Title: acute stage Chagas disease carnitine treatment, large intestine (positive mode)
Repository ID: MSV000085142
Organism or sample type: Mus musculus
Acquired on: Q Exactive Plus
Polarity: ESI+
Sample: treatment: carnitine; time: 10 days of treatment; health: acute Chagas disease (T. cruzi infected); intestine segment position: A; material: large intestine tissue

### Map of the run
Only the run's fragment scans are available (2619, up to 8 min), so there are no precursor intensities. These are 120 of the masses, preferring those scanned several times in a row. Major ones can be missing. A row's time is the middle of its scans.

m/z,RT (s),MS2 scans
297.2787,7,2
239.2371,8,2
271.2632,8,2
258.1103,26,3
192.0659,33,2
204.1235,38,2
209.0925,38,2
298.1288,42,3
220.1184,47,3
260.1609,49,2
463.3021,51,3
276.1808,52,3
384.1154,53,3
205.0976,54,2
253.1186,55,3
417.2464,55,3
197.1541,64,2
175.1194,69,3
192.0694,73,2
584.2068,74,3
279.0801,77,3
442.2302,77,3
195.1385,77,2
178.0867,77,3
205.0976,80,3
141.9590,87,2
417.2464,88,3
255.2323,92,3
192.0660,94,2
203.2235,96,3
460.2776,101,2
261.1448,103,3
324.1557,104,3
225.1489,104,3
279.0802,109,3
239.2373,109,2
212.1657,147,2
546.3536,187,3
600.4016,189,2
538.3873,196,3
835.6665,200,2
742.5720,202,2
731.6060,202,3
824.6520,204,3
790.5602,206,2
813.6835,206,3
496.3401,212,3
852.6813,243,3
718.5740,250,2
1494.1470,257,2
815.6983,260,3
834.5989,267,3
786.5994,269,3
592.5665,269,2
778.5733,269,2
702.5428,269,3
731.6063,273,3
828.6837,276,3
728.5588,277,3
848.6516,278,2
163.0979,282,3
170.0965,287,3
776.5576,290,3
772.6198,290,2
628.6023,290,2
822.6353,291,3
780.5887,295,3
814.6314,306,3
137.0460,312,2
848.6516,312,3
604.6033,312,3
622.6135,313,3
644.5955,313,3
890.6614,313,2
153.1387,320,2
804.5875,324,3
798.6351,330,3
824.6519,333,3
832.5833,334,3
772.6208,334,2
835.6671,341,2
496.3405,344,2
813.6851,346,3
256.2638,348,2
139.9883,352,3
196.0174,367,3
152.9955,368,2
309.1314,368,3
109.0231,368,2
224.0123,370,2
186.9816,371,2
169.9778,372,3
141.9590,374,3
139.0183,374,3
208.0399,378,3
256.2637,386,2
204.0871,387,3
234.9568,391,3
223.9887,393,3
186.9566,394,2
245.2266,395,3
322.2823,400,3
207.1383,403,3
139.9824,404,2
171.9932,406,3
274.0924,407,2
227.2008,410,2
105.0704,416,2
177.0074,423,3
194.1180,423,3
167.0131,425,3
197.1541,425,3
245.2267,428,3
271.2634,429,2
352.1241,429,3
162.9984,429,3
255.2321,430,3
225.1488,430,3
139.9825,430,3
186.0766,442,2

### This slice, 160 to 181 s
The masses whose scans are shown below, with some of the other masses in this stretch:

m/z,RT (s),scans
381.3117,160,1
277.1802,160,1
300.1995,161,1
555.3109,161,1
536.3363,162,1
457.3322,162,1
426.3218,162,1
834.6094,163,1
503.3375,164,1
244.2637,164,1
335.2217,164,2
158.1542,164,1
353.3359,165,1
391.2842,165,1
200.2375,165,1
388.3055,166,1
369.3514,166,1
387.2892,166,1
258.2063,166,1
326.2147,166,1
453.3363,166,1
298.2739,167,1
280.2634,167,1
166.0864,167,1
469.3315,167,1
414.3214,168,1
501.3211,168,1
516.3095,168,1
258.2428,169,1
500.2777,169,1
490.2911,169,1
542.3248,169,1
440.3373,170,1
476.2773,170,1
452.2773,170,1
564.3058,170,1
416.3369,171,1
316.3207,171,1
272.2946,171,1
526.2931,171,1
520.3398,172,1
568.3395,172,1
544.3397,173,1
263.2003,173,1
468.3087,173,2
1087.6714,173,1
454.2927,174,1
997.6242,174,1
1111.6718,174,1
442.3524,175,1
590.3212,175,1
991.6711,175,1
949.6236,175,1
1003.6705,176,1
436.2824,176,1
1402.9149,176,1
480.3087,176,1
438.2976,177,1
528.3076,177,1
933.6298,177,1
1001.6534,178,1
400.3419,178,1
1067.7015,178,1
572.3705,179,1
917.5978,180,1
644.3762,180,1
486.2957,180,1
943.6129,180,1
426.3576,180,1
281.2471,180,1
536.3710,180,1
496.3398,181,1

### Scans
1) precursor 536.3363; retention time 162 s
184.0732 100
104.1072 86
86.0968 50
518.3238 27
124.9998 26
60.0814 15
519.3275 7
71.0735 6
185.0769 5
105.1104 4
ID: Likely formula C26H50NO8P ([M+H]+, ion C26H51NO8P+). Likely class: Glycerophospholipids.
Fragment ions: 60.0814: C3H10N+ | 86.0968: C5H12N+ | 104.1072: C5H14NO+ | 124.9998: C2H6O4P+ | 184.0732: C5H15NO4P+ | 518.3238: C26H49NO7P+ (loss of H2O)

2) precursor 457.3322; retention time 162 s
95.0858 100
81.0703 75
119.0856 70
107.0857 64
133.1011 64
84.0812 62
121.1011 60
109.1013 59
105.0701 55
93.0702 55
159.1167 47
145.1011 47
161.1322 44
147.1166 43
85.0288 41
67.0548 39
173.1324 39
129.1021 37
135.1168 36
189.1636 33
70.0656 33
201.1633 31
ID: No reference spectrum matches. Tentative formulas, best first: C30H41N4+ 0.15. By mass alone: 173.1324 C13H17+, 161.1322 C12H17+, 159.1167 C12H15+, 147.1166 C11H15+, 145.1011 C11H13+, 135.1168 C10H15+, 133.1011 C10H13+, 121.1011 C9H13+, 119.0856 C9H11+, 109.1013 C8H13+, 107.0857 C8H11+, 105.0701 C8H9+, 95.0858 C7H11+, 93.0702 C7H9+, 85.0288 C4H5O2+, 84.0812 C5H10N+, 81.0703 C6H9+, 70.0656 C4H8N+, 67.0548 C5H7+. Commonly read as 84.0812 (lysine or pipecolate immonium), 70.0656 (proline immonium), though other structures fit.

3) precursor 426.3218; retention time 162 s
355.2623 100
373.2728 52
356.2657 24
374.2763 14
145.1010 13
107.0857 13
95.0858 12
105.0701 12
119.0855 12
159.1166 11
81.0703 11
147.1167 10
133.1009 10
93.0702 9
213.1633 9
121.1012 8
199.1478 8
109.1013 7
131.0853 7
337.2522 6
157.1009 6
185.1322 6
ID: C24H40O5, seen as [M+NH4]+. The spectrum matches cholic acid, C1CC2(C)C(CC1O)CC(O)C1C2CC(O)C2(C)C(C(C)CCC(=O)O)CCC12 (MSI level 2). Class: Lipids and lipid-like molecules > Steroids and steroid derivatives.
Fragment ions: 81.0703: C6H9+ | 93.0702: C7H9+ | 95.0858: C7H11+ | 105.0701: C8H9+ | 107.0857: C8H11+ | 109.1013: C8H13+ | 119.0855: C9H11+ | 121.1012: C9H13+ | 131.0853: C10H11+ | 133.1009: C10H13+ | 145.1010: C11H13+ | 147.1167: C11H15+ | 157.1009: C12H13+ | 159.1166: C12H15+ | 185.1322: C14H17+ | 199.1478: C15H19+ | 213.1633: C16H21+ | 337.2522: C24H33O+ | 355.2623: C24H35O2+ | 373.2728: C24H37O3+ (loss of 2 H2O + NH3)

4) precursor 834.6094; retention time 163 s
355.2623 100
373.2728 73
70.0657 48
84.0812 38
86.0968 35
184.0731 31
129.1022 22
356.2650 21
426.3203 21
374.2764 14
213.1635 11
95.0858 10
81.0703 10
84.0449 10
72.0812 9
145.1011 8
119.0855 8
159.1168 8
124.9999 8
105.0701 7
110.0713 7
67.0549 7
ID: Elutes with scan 3, and the two masses fit one molecule, C24H40O5, as [M+NH4]+ there and [2M+NH4]+ here. From this scan alone: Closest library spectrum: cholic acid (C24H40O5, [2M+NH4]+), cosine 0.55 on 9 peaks; too weak to name it. No formula scored well. By mass alone: 159.1168 C12H15+, 145.1011 C11H13+, 119.0855 C9H11+, 110.0713 C5H8N3+, 105.0701 C8H9+, 95.0858 C7H11+, 86.0968 C5H12N+, 84.0812 C5H10N+, 84.0449 C4H6NO+, 81.0703 C6H9+, 72.0812 C4H10N+, 70.0657 C4H8N+, 67.0549 C5H7+. Commonly read as 84.0812 (lysine or pipecolate immonium), 70.0657 (proline immonium), though other structures fit.

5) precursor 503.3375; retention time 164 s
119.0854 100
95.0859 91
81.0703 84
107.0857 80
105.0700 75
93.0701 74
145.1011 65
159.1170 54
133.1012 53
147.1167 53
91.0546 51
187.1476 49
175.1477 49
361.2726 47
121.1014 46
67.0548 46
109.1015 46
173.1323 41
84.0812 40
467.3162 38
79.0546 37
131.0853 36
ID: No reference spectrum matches. No formula scored well. Precursor loses 2 H2O to 467.3162. By mass alone: 173.1323 C13H17+, 159.1170 C12H15+, 147.1167 C11H15+, 145.1011 C11H13+, 133.1012 C10H13+, 131.0853 C10H11+, 121.1014 C9H13+, 119.0854 C9H11+, 109.1015 C8H13+, 107.0857 C8H11+, 105.0700 C8H9+, 95.0859 C7H11+, 93.0701 C7H9+, 91.0546 C7H7+, 84.0812 C5H10N+, 81.0703 C6H9+, 79.0546 C6H7+, 67.0548 C5H7+. Commonly read as 91.0546 (benzyl or tropylium), 84.0812 (lysine or pipecolate immonium), though other structures fit.

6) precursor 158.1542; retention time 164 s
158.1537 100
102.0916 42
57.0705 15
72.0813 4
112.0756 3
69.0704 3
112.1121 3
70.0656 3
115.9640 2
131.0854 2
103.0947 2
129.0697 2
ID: Likely formula C9H19NO ([M+H]+, ion C9H20NO+).
Fragment ions: 57.0705: C4H9+ (loss of C5H11NO) | 69.0704: C5H9+ (loss of C4H11NO) | 70.0656: C4H8N+ (loss of C5H12O) | 72.0813: C4H10N+ (loss of C5H10O) | 102.0916: C5H12NO+ (loss of C4H8) | 112.1121: C7H14N+ (loss of C2H6O) | 158.1537: C9H20NO+ precursor
Chance of each structure for C9H19NO [M+H]+: N,N-dibutylformamide, CCCCN(C=O)CCCC (12%) | N-(2-methylpropyl)pentanamide, CCCCC(=O)NCC(C)C (4%) | other (84%)

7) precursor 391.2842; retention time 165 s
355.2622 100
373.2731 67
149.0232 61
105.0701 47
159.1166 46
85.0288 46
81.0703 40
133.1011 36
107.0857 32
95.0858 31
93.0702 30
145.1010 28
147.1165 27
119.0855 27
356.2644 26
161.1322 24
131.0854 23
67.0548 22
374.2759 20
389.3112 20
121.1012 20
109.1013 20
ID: Composition C24H39O4+; not identified further. Likely class: Steroids and steroid derivatives.
Fragment ions: 67.0548: C5H7+ | 81.0703: C6H9+ | 85.0288: C4H5O2+ | 93.0702: C7H9+ | 95.0858: C7H11+ | 105.0701: C8H9+ | 107.0857: C8H11+ | 109.1013: C8H13+ | 119.0855: C9H11+ | 121.1012: C9H13+ | 131.0854: C10H11+ | 133.1011: C10H13+ | 145.1010: C11H13+ | 147.1165: C11H15+ | 149.0232: C8H5O3+ | 159.1166: C12H15+ | 161.1322: C12H17+ | 355.2622: C24H35O2+ (loss of 2 H2O) | 373.2731: C24H37O3+ (loss of H2O)

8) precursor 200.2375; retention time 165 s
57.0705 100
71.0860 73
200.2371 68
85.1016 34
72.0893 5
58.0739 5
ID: Composition C13H30N+; not identified further. Likely class: Organonitrogen compounds.
Fragment ions: 57.0705: C4H9+ (loss of C9H21N) | 71.0860: C5H11+ (loss of C8H19N) | 85.1016: C6H13+ (loss of C7H17N) | 200.2371: C13H30N+ precursor

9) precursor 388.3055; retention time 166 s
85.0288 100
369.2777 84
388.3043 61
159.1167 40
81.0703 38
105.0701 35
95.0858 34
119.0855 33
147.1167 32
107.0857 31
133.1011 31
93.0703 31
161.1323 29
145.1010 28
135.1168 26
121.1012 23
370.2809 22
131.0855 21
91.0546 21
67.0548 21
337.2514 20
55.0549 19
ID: acylcarnitine; CAR 14:0;O; C21H41NO5; [M+H]+.
Fragment ions: 55.0549: C4H7+ | 67.0548: C5H7+ | 81.0703: C6H9+ | 85.0288: C4H5O2+ | 91.0546: C7H7+ | 93.0703: C7H9+ | 95.0858: C7H11+ | 105.0701: C8H9+ | 107.0857: C8H11+ | 119.0855: C9H11+ | 121.1012: C9H13+ | 131.0855: C10H11+ | 133.1011: C10H13+ | 135.1168: C10H15+ | 145.1010: C11H13+ | 147.1167: C11H15+ | 159.1167: C12H15+ | 161.1323: C12H17+ | 388.3043: C21H42NO5+ precursor

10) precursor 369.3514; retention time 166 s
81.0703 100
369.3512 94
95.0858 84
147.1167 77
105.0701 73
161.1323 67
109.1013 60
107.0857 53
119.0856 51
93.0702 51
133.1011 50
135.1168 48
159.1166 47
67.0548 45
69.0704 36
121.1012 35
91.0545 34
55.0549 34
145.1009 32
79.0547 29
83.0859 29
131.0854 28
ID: Composition C27H45+; not identified further. Likely class: Steroids and steroid derivatives.
Fragment ions: 55.0549: C4H7+ | 67.0548: C5H7+ | 69.0704: C5H9+ | 79.0547: C6H7+ | 81.0703: C6H9+ | 83.0859: C6H11+ | 91.0545: C7H7+ | 93.0702: C7H9+ | 95.0858: C7H11+ | 105.0701: C8H9+ | 107.0857: C8H11+ | 109.1013: C8H13+ | 119.0856: C9H11+ | 121.1012: C9H13+ | 131.0854: C10H11+ | 133.1011: C10H13+ | 135.1168: C10H15+ | 145.1009: C11H13+ | 147.1167: C11H15+ | 159.1166: C12H15+ | 161.1323: C12H17+ | 369.3512: C27H45+ precursor

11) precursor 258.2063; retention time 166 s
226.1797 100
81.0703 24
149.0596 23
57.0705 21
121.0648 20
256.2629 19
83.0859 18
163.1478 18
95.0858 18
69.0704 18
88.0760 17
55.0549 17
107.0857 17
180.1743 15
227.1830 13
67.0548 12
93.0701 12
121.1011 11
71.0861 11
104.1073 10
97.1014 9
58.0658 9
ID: Likely formula C14H27NO3 ([M+H]+, ion C14H28NO3+).
Fragment ions: 55.0549: C4H7+ | 57.0705: C4H9+ | 58.0658: C3H8N+ | 67.0548: C5H7+ (loss of C9H21NO3) | 69.0704: C5H9+ (loss of C9H19NO3) | 71.0861: C5H11+ (loss of C9H17NO3) | 81.0703: C6H9+ (loss of C8H19NO3) | 83.0859: C6H11+ (loss of C8H17NO3) | 88.0760: C4H10NO+ (loss of C10H18O2) | 93.0701: C7H9+ | 95.0858: C7H11+ (loss of C7H17NO3) | 97.1014: C7H13+ (loss of C7H15NO3) | 104.1073: C5H14NO+ (loss of C9H14O2) | 107.0857: C8H11+ | 121.0648: C8H9O+ | 121.1011: C9H13+ | 163.1478: C12H19+ | 180.1743: C12H22N+ (loss of C2H6O3) | 226.1797: C13H24NO2+ (loss of CH4O)

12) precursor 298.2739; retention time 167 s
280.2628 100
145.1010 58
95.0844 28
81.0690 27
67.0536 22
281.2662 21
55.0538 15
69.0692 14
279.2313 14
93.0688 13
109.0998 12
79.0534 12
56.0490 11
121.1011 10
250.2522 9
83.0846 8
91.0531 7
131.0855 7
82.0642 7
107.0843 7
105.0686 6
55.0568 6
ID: A weak lead: SPB 18:2;O2, C18H35NO2, [M+H]+.
Fragment ions: 55.0538: C4H7+ | 56.0490: C3H6N+ | 67.0536: C5H7+ | 69.0692: C5H9+ | 121.1011: C9H13+ | 131.0855: C10H11+ | 145.1010: C11H13+ | 250.2522: C17H32N+ (loss of CH4O2) | 280.2628: C18H34NO+ (loss of H2O)

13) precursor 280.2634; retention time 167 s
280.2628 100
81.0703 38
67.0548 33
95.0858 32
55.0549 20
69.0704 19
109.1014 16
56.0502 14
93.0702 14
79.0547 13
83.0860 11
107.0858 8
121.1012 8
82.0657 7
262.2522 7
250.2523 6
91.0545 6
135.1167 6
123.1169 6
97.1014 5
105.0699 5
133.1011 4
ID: Elutes with scan 12, and together they fit one molecule, C18H35NO2, as [M+H]+ there and [M+H-H2O]+ here. That would make the ion C18H34NO+.
Fragment ions: 55.0549: C4H7+ | 56.0502: C3H6N+ | 67.0548: C5H7+ | 69.0704: C5H9+ | 79.0547: C6H7+ | 81.0703: C6H9+ (loss of C12H25NO) | 82.0657: C5H8N+ (loss of C13H26O) | 83.0860: C6H11+ (loss of C12H23NO) | 91.0545: C7H7+ | 93.0702: C7H9+ (loss of C11H25NO) | 95.0858: C7H11+ (loss of C11H23NO) | 97.1014: C7H13+ (loss of C11H21NO) | 105.0699: C8H9+ | 107.0858: C8H11+ (loss of C10H23NO) | 109.1014: C8H13+ (loss of C10H21NO) | 121.1012: C9H13+ (loss of C9H21NO) | 123.1169: C9H15+ (loss of C9H19NO) | 133.1011: C10H13+ | 135.1167: C10H15+ (loss of C8H19NO) | 250.2523: C17H32N+ (loss of CH2O) | 262.2522: C18H32N+ (loss of H2O) | 280.2628: C18H34NO+ precursor

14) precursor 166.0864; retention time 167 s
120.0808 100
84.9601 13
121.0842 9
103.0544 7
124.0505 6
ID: Level 3: C9H11NO2 | [M+H]+ | Phenylalanine or isomer | NC(Cc1ccccc1)C(=O)O. Belongs to Organic acids and derivatives / Carboxylic acids and derivatives.
Fragment ions: 103.0544: C8H7+ (loss of CH5NO2) | 120.0808: C8H10N+ (loss of CH2O2)

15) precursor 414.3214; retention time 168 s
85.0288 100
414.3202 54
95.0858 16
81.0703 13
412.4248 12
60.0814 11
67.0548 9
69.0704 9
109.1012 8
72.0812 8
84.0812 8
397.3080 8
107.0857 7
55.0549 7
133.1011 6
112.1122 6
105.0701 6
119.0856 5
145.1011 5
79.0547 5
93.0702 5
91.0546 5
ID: Lipid: CAR 16:1;O (C23H43NO5, [M+H]+). The places of the oxygens and of any double bond are not determined.
Fragment ions: 55.0549: C4H7+ | 60.0814: C3H10N+ | 67.0548: C5H7+ | 69.0704: C5H9+ | 72.0812: C4H10N+ | 79.0547: C6H7+ | 81.0703: C6H9+ | 84.0812: C5H10N+ | 85.0288: C4H5O2+ | 91.0546: C7H7+ | 93.0702: C7H9+ | 95.0858: C7H11+ | 105.0701: C8H9+ | 107.0857: C8H11+ | 109.1012: C8H13+ | 112.1122: C7H14N+ | 119.0856: C9H11+ | 133.1011: C10H13+ | 145.1011: C11H13+ | 414.3202: C23H44NO5+ precursor

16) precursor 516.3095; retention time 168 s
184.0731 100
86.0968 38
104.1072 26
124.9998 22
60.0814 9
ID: Level 3: LPC 18:4 | C26H46NO7P | [M+H]+.
Fragment ions: 60.0814: C3H10N+ | 86.0968: C5H12N+ | 104.1072: C5H14NO+ | 124.9998: C2H6O4P+ | 184.0731: C5H15NO4P+

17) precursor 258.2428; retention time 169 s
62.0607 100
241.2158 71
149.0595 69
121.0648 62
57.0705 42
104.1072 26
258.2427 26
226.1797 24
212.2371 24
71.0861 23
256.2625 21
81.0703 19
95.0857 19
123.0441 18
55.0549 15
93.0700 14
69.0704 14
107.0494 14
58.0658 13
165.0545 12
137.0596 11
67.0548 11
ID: NAE 13:0, C15H31NO2, [M+H]+; N-acylethanolamine by its class-specific fragments.
Fragment ions: 55.0549: C4H7+ | 57.0705: C4H9+ | 58.0658: C3H8N+ | 62.0607: C2H8NO+ (loss of C13H24O) | 67.0548: C5H7+ | 69.0704: C5H9+ (loss of C10H23NO2) | 71.0861: C5H11+ (loss of C10H21NO2) | 81.0703: C6H9+ | 93.0700: C7H9+ | 95.0857: C7H11+ | 212.2371: C14H30N+ (loss of CH2O2) | 241.2158: C15H29O2+ (loss of NH3) | 258.2427: C15H32NO2+ precursor

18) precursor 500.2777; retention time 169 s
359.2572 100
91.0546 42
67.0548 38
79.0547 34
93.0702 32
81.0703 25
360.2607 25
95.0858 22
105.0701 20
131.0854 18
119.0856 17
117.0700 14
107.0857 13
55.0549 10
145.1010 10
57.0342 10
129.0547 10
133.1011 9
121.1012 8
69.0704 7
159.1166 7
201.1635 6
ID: Lipid: LPE 20:5 (C25H42NO7P, [M+H]+).
Fragment ions: 55.0549: C4H7+ | 57.0342: C3H5O+ | 67.0548: C5H7+ | 69.0704: C5H9+ | 79.0547: C6H7+ | 81.0703: C6H9+ | 91.0546: C7H7+ | 93.0702: C7H9+ | 95.0858: C7H11+ | 105.0701: C8H9+ | 107.0857: C8H11+ | 117.0700: C9H9+ | 119.0856: C9H11+ | 121.1012: C9H13+ | 129.0547: C6H9O3+ | 131.0854: C10H11+ | 133.1011: C10H13+ | 145.1010: C11H13+ | 159.1166: C12H15+ | 201.1635: C15H21+ | 359.2572: C23H35O3+ (loss of C2H8NO4P)

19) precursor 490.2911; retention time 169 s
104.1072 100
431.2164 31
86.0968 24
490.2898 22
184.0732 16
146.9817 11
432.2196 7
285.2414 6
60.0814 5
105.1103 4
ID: [M+Na]+ of LPC 14:0, C22H46NO7P; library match, given at the level the spectrum supports. The spectrum gives chain length, not branching or attachment site. (lysophosphatidylcholine).
Fragment ions: 60.0814: C3H10N+ | 86.0968: C5H12N+ | 104.1072: C5H14NO+ | 146.9817: C2H5NaO4P+ | 431.2164: C19H37NaO7P+ (loss of C3H9N) | 490.2898: C22H46NNaO7P+ precursor

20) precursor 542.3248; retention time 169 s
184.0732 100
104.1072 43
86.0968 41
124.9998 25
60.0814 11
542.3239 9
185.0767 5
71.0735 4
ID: Composition C26H50NNaO7P+; not identified further. This ion alone may not settle the call.
Fragment ions: 60.0814: C3H10N+ | 86.0968: C5H12N+ | 104.1072: C5H14NO+ | 542.3239: C26H50NNaO7P+ precursor

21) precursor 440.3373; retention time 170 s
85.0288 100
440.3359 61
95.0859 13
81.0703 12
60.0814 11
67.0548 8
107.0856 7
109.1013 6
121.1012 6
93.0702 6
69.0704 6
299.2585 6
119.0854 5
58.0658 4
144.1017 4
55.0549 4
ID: [M+H]+ of CAR 18:2;O, C25H45NO5 (rule-based lipid annotation). Only the carbons, unsaturation and extra oxygens of the chain are known.
Fragment ions: 55.0549: C4H7+ | 58.0658: C3H8N+ | 60.0814: C3H10N+ | 67.0548: C5H7+ | 69.0704: C5H9+ | 81.0703: C6H9+ | 85.0288: C4H5O2+ | 93.0702: C7H9+ | 95.0859: C7H11+ | 107.0856: C8H11+ | 109.1013: C8H13+ | 119.0854: C9H11+ | 121.1012: C9H13+ | 144.1017: C7H14NO2+ | 299.2585: C18H35O3+ (loss of C7H11NO2) | 440.3359: C25H46NO5+ precursor

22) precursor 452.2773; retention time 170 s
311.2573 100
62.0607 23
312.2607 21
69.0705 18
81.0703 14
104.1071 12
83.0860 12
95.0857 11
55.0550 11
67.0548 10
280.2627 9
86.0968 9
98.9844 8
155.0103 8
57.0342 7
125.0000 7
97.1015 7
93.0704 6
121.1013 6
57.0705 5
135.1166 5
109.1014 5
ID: Elutes with scan 15, and the two masses fit one molecule, C23H43NO5, as [M+H]+ there and [M+K]+ here. Going by this scan only: LPE 16:1, C21H42NO7P, [M+H]+; lysophosphatidylethanolamine by its class-specific fragments.
Fragment ions: 55.0550: C4H7+ | 57.0342: C3H5O+ | 57.0705: C4H9+ | 62.0607: C2H8NO+ | 67.0548: C5H7+ | 69.0705: C5H9+ | 81.0703: C6H9+ | 83.0860: C6H11+ | 93.0704: C7H9+ | 95.0857: C7H11+ | 97.1015: C7H13+ | 98.9844: H4O4P+ | 109.1014: C8H13+ | 121.1013: C9H13+ | 135.1166: C10H15+ | 155.0103: C3H8O5P+ | 280.2627: C18H34NO+ (loss of C3H9O6P) | 311.2573: C19H35O3+ (loss of C2H8NO4P)

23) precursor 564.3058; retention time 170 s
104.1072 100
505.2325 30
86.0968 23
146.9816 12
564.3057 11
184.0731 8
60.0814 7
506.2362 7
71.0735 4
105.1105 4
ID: A weak lead: LPC 20:5, C28H48NO7P, [M+Na]+.
Fragment ions: 60.0814: C3H10N+ | 86.0968: C5H12N+ | 104.1072: C5H14NO+ | 146.9816: C2H5NaO4P+ | 505.2325: C25H39NaO7P+ (loss of C3H9N) | 564.3057: C28H48NNaO7P+ precursor

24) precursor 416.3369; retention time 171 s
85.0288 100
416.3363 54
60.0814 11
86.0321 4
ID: Lipid: CAR 16:0;O (C23H45NO5, [M+H]+). The places of the oxygens and of any double bond are not determined.
Fragment ions: 60.0814: C3H10N+ | 85.0288: C4H5O2+ | 416.3363: C23H46NO5+ precursor

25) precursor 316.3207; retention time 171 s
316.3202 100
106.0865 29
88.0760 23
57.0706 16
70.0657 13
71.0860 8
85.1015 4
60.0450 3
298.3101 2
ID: Composition C19H42NO2+; not identified further.
Fragment ions: 57.0706: C4H9+ | 71.0860: C5H11+ | 85.1015: C6H13+ | 298.3101: C19H40NO+ (loss of H2O) | 316.3202: C19H42NO2+ precursor

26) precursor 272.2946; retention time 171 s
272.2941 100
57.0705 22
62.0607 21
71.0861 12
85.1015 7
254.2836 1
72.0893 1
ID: Likely formula C17H37NO ([M+H]+, ion C17H38NO+).
Fragment ions: 57.0705: C4H9+ | 62.0607: C2H8NO+ | 71.0861: C5H11+ | 85.1015: C6H13+ (loss of C11H25NO) | 254.2836: C17H36N+ (loss of H2O) | 272.2941: C17H38NO+ precursor
Chance of each structure for C17H37NO [M+H]+: CCCCCCCCCCCCCC(C)NCCO (in silico) (12%) | 2-pentadecoxyethanamine, CCCCCCCCCCCCCCCOCCN (10%) | other (78%)

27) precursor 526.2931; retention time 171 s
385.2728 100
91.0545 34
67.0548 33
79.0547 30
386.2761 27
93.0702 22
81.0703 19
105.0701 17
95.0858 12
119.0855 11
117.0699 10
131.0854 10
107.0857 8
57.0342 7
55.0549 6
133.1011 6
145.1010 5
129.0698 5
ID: Fragments are those of a lysophosphatidylethanolamine. Mass fits LPE 22:6, C27H44NO7P, as [M+H]+.
Fragment ions: 55.0549: C4H7+ | 57.0342: C3H5O+ | 67.0548: C5H7+ | 79.0547: C6H7+ | 81.0703: C6H9+ | 91.0545: C7H7+ | 93.0702: C7H9+ | 95.0858: C7H11+ | 105.0701: C8H9+ | 107.0857: C8H11+ | 117.0699: C9H9+ | 119.0855: C9H11+ | 129.0698: C10H9+ | 131.0854: C10H11+ | 133.1011: C10H13+ | 145.1010: C11H13+

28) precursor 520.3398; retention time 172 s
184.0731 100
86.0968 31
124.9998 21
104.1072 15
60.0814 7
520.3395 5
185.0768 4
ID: Level 3: LPC 18:2 | C26H50NO7P | [M+H]+. Double-bond position and branching are not determined.
Fragment ions: 60.0814: C3H10N+ | 86.0968: C5H12N+ | 104.1072: C5H14NO+ | 124.9998: C2H6O4P+ | 184.0731: C5H15NO4P+ | 520.3395: C26H51NO7P+ precursor

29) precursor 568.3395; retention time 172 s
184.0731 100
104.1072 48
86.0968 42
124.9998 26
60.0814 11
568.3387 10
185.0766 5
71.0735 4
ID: LPC 22:6, C30H50NO7P, [M+H]+; lysophosphatidylcholine by its class-specific fragments.
Fragment ions: 60.0814: C3H10N+ | 86.0968: C5H12N+ | 104.1072: C5H14NO+ | 124.9998: C2H6O4P+ | 184.0731: C5H15NO4P+ | 568.3387: C30H51NO7P+ precursor

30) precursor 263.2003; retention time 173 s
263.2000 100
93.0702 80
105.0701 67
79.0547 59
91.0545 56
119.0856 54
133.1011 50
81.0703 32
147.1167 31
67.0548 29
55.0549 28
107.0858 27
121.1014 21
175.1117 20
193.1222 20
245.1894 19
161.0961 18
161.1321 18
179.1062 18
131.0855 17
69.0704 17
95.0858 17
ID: Composition C17H27O2+; not identified further.
Fragment ions: 55.0549: C4H7+ | 67.0548: C5H7+ (loss of C12H20O2) | 69.0704: C5H9+ (loss of C12H18O2) | 79.0547: C6H7+ (loss of C11H20O2) | 81.0703: C6H9+ (loss of C11H18O2) | 91.0545: C7H7+ (loss of C10H20O2) | 93.0702: C7H9+ (loss of C10H18O2) | 95.0858: C7H11+ (loss of C10H16O2) | 105.0701: C8H9+ (loss of C9H18O2) | 107.0858: C8H11+ (loss of C9H16O2) | 119.0856: C9H11+ (loss of C8H16O2) | 121.1014: C9H13+ (loss of C8H14O2) | 131.0855: C10H11+ (loss of C7H16O2) | 133.1011: C10H13+ (loss of C7H14O2) | 147.1167: C11H15+ (loss of C6H12O2) | 161.0961: C11H13O+ (loss of C6H14O) | 161.1321: C12H17+ (loss of C5H10O2) | 175.1117: C12H15O+ (loss of C5H12O) | 179.1062: C11H15O2+ (loss of C6H12) | 193.1222: C12H17O2+ (loss of C5H10) | 245.1894: C17H25O+ (loss of H2O) | 263.2000: C17H27O2+ precursor

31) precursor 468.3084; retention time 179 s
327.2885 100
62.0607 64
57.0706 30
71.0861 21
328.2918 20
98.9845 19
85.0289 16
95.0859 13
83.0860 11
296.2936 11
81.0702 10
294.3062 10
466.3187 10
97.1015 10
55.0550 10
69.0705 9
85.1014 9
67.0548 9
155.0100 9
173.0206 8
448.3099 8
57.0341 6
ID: Comes out with scan 19, and together they fit one molecule, C22H46NO7P, as [M+Na]+ there and [M+H]+ here. Fragments are those of a lysophosphatidylethanolamine. Mass fits LPE 17:0, C22H46NO7P, as [M+H]+.
Fragment ions: 55.0550: C4H7+ | 57.0341: C3H5O+ | 57.0706: C4H9+ | 62.0607: C2H8NO+ | 67.0548: C5H7+ | 69.0705: C5H9+ | 71.0861: C5H11+ | 81.0702: C6H9+ | 83.0860: C6H11+ | 85.0289: C4H5O2+ | 85.1014: C6H13+ | 95.0859: C7H11+ | 97.1015: C7H13+ | 98.9845: H4O4P+ | 155.0100: C3H8O5P+ | 173.0206: C3H10O6P+ | 327.2885: C20H39O3+ (loss of C2H8NO4P)

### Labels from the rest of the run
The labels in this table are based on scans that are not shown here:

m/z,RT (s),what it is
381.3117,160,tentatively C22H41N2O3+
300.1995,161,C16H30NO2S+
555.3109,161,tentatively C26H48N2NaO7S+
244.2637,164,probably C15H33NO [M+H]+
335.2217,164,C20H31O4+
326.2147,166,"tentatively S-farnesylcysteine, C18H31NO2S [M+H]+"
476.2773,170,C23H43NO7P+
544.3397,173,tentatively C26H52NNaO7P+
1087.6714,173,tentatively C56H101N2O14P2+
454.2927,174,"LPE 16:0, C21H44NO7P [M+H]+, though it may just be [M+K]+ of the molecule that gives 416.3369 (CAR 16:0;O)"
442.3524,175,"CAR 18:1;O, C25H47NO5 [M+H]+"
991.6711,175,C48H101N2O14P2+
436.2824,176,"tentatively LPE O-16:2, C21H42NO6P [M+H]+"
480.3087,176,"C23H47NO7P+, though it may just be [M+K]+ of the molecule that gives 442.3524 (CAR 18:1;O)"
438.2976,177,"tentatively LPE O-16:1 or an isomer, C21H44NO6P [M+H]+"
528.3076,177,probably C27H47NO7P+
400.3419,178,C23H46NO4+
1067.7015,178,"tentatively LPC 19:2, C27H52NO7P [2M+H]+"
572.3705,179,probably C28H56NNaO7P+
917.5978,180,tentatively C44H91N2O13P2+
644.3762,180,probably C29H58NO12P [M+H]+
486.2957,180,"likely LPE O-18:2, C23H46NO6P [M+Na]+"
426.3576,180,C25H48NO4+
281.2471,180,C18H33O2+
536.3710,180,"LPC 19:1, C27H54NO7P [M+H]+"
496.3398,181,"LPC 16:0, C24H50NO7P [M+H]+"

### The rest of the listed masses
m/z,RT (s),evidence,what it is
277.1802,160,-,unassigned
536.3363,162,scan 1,probably C26H50NO8P [M+H]+
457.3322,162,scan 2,unassigned
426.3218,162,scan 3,"putatively cholic acid, C24H40O5 [M+NH4]+"
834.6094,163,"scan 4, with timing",probably [2M+NH4]+ of the molecule that gives 426.3218 (putatively cholic acid)
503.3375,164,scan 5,unassigned
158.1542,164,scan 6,probably C9H19NO [M+H]+
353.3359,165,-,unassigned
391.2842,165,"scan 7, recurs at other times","C24H39O4+ (perhaps background, or a peak's tail)"
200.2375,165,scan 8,C13H30N+
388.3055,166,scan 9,"CAR 14:0;O, C21H41NO5 [M+H]+"
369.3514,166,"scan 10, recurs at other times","C27H45+ (perhaps background, or a peak's tail)"
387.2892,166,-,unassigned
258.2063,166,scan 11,probably C14H27NO3 [M+H]+
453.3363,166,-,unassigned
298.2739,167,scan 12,"tentatively SPB 18:2;O2, C18H35NO2 [M+H]+"
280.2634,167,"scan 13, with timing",probably [M+H-H2O]+ of the molecule that gives 298.2739 (tentatively SPB 18:2;O2)
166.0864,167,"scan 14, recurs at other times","tentatively Phenylalanine or an isomer, C9H11NO2 [M+H]+ (perhaps background, or a peak's tail)"
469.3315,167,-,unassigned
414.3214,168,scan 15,"CAR 16:1;O, C23H43NO5 [M+H]+"
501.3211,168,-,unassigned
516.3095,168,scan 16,"LPC 18:4, C26H46NO7P [M+H]+"
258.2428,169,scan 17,"NAE 13:0, C15H31NO2 [M+H]+"
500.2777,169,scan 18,"LPE 20:5, C25H42NO7P [M+H]+"
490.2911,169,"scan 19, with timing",probably [M+Na]+ of the molecule that gives 468.3087 (LPE 17:0)
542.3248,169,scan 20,probably C26H50NNaO7P+
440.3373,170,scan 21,"CAR 18:2;O, C25H45NO5 [M+H]+"
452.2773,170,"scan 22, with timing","LPE 16:1, C21H42NO7P [M+H]+, though it may just be [M+K]+ of the molecule that gives 414.3214 (CAR 16:1;O)"
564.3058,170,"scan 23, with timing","tentatively LPC 20:5, C28H48NO7P [M+Na]+, though it may just be [M+2Na-H]+ of the molecule that gives 520.3398 (LPC 18:2)"
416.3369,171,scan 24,"CAR 16:0;O, C23H45NO5 [M+H]+"
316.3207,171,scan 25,C19H42NO2+
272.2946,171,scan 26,probably C17H37NO [M+H]+
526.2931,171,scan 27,"LPE 22:6, C27H44NO7P [M+H]+"
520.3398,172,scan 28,"LPC 18:2, C26H50NO7P [M+H]+"
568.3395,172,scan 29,"LPC 22:6, C30H50NO7P [M+H]+"
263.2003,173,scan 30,C17H27O2+
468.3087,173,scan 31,"LPE 17:0, C22H46NO7P [M+H]+"
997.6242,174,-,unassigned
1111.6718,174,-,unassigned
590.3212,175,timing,probably [M+Na]+ of the molecule that gives 568.3395 (LPC 22:6)
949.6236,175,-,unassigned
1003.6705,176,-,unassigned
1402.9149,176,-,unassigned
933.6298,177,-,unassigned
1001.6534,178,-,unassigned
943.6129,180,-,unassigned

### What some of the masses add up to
- At 162 s, 2 masses probably come from one molecule, putatively cholic acid (C24H40O5): 426.3218 [M+NH4]+ and 834.6094 [2M+NH4]+.
- At 167 s, 2 masses probably come from one molecule, tentatively SPB 18:2;O2 (C18H35NO2): 298.2739 [M+H]+ and 280.2634 [M+H-H2O]+.
- At 172 s, 2 masses probably come from one molecule, LPC 22:6 (C30H50NO7P): 568.3395 [M+H]+ and 590.3212 [M+Na]+.
- At 173 s, 2 masses probably come from one molecule, LPE 17:0 (C22H46NO7P): 468.3087 [M+H]+ and 490.2911 [M+Na]+.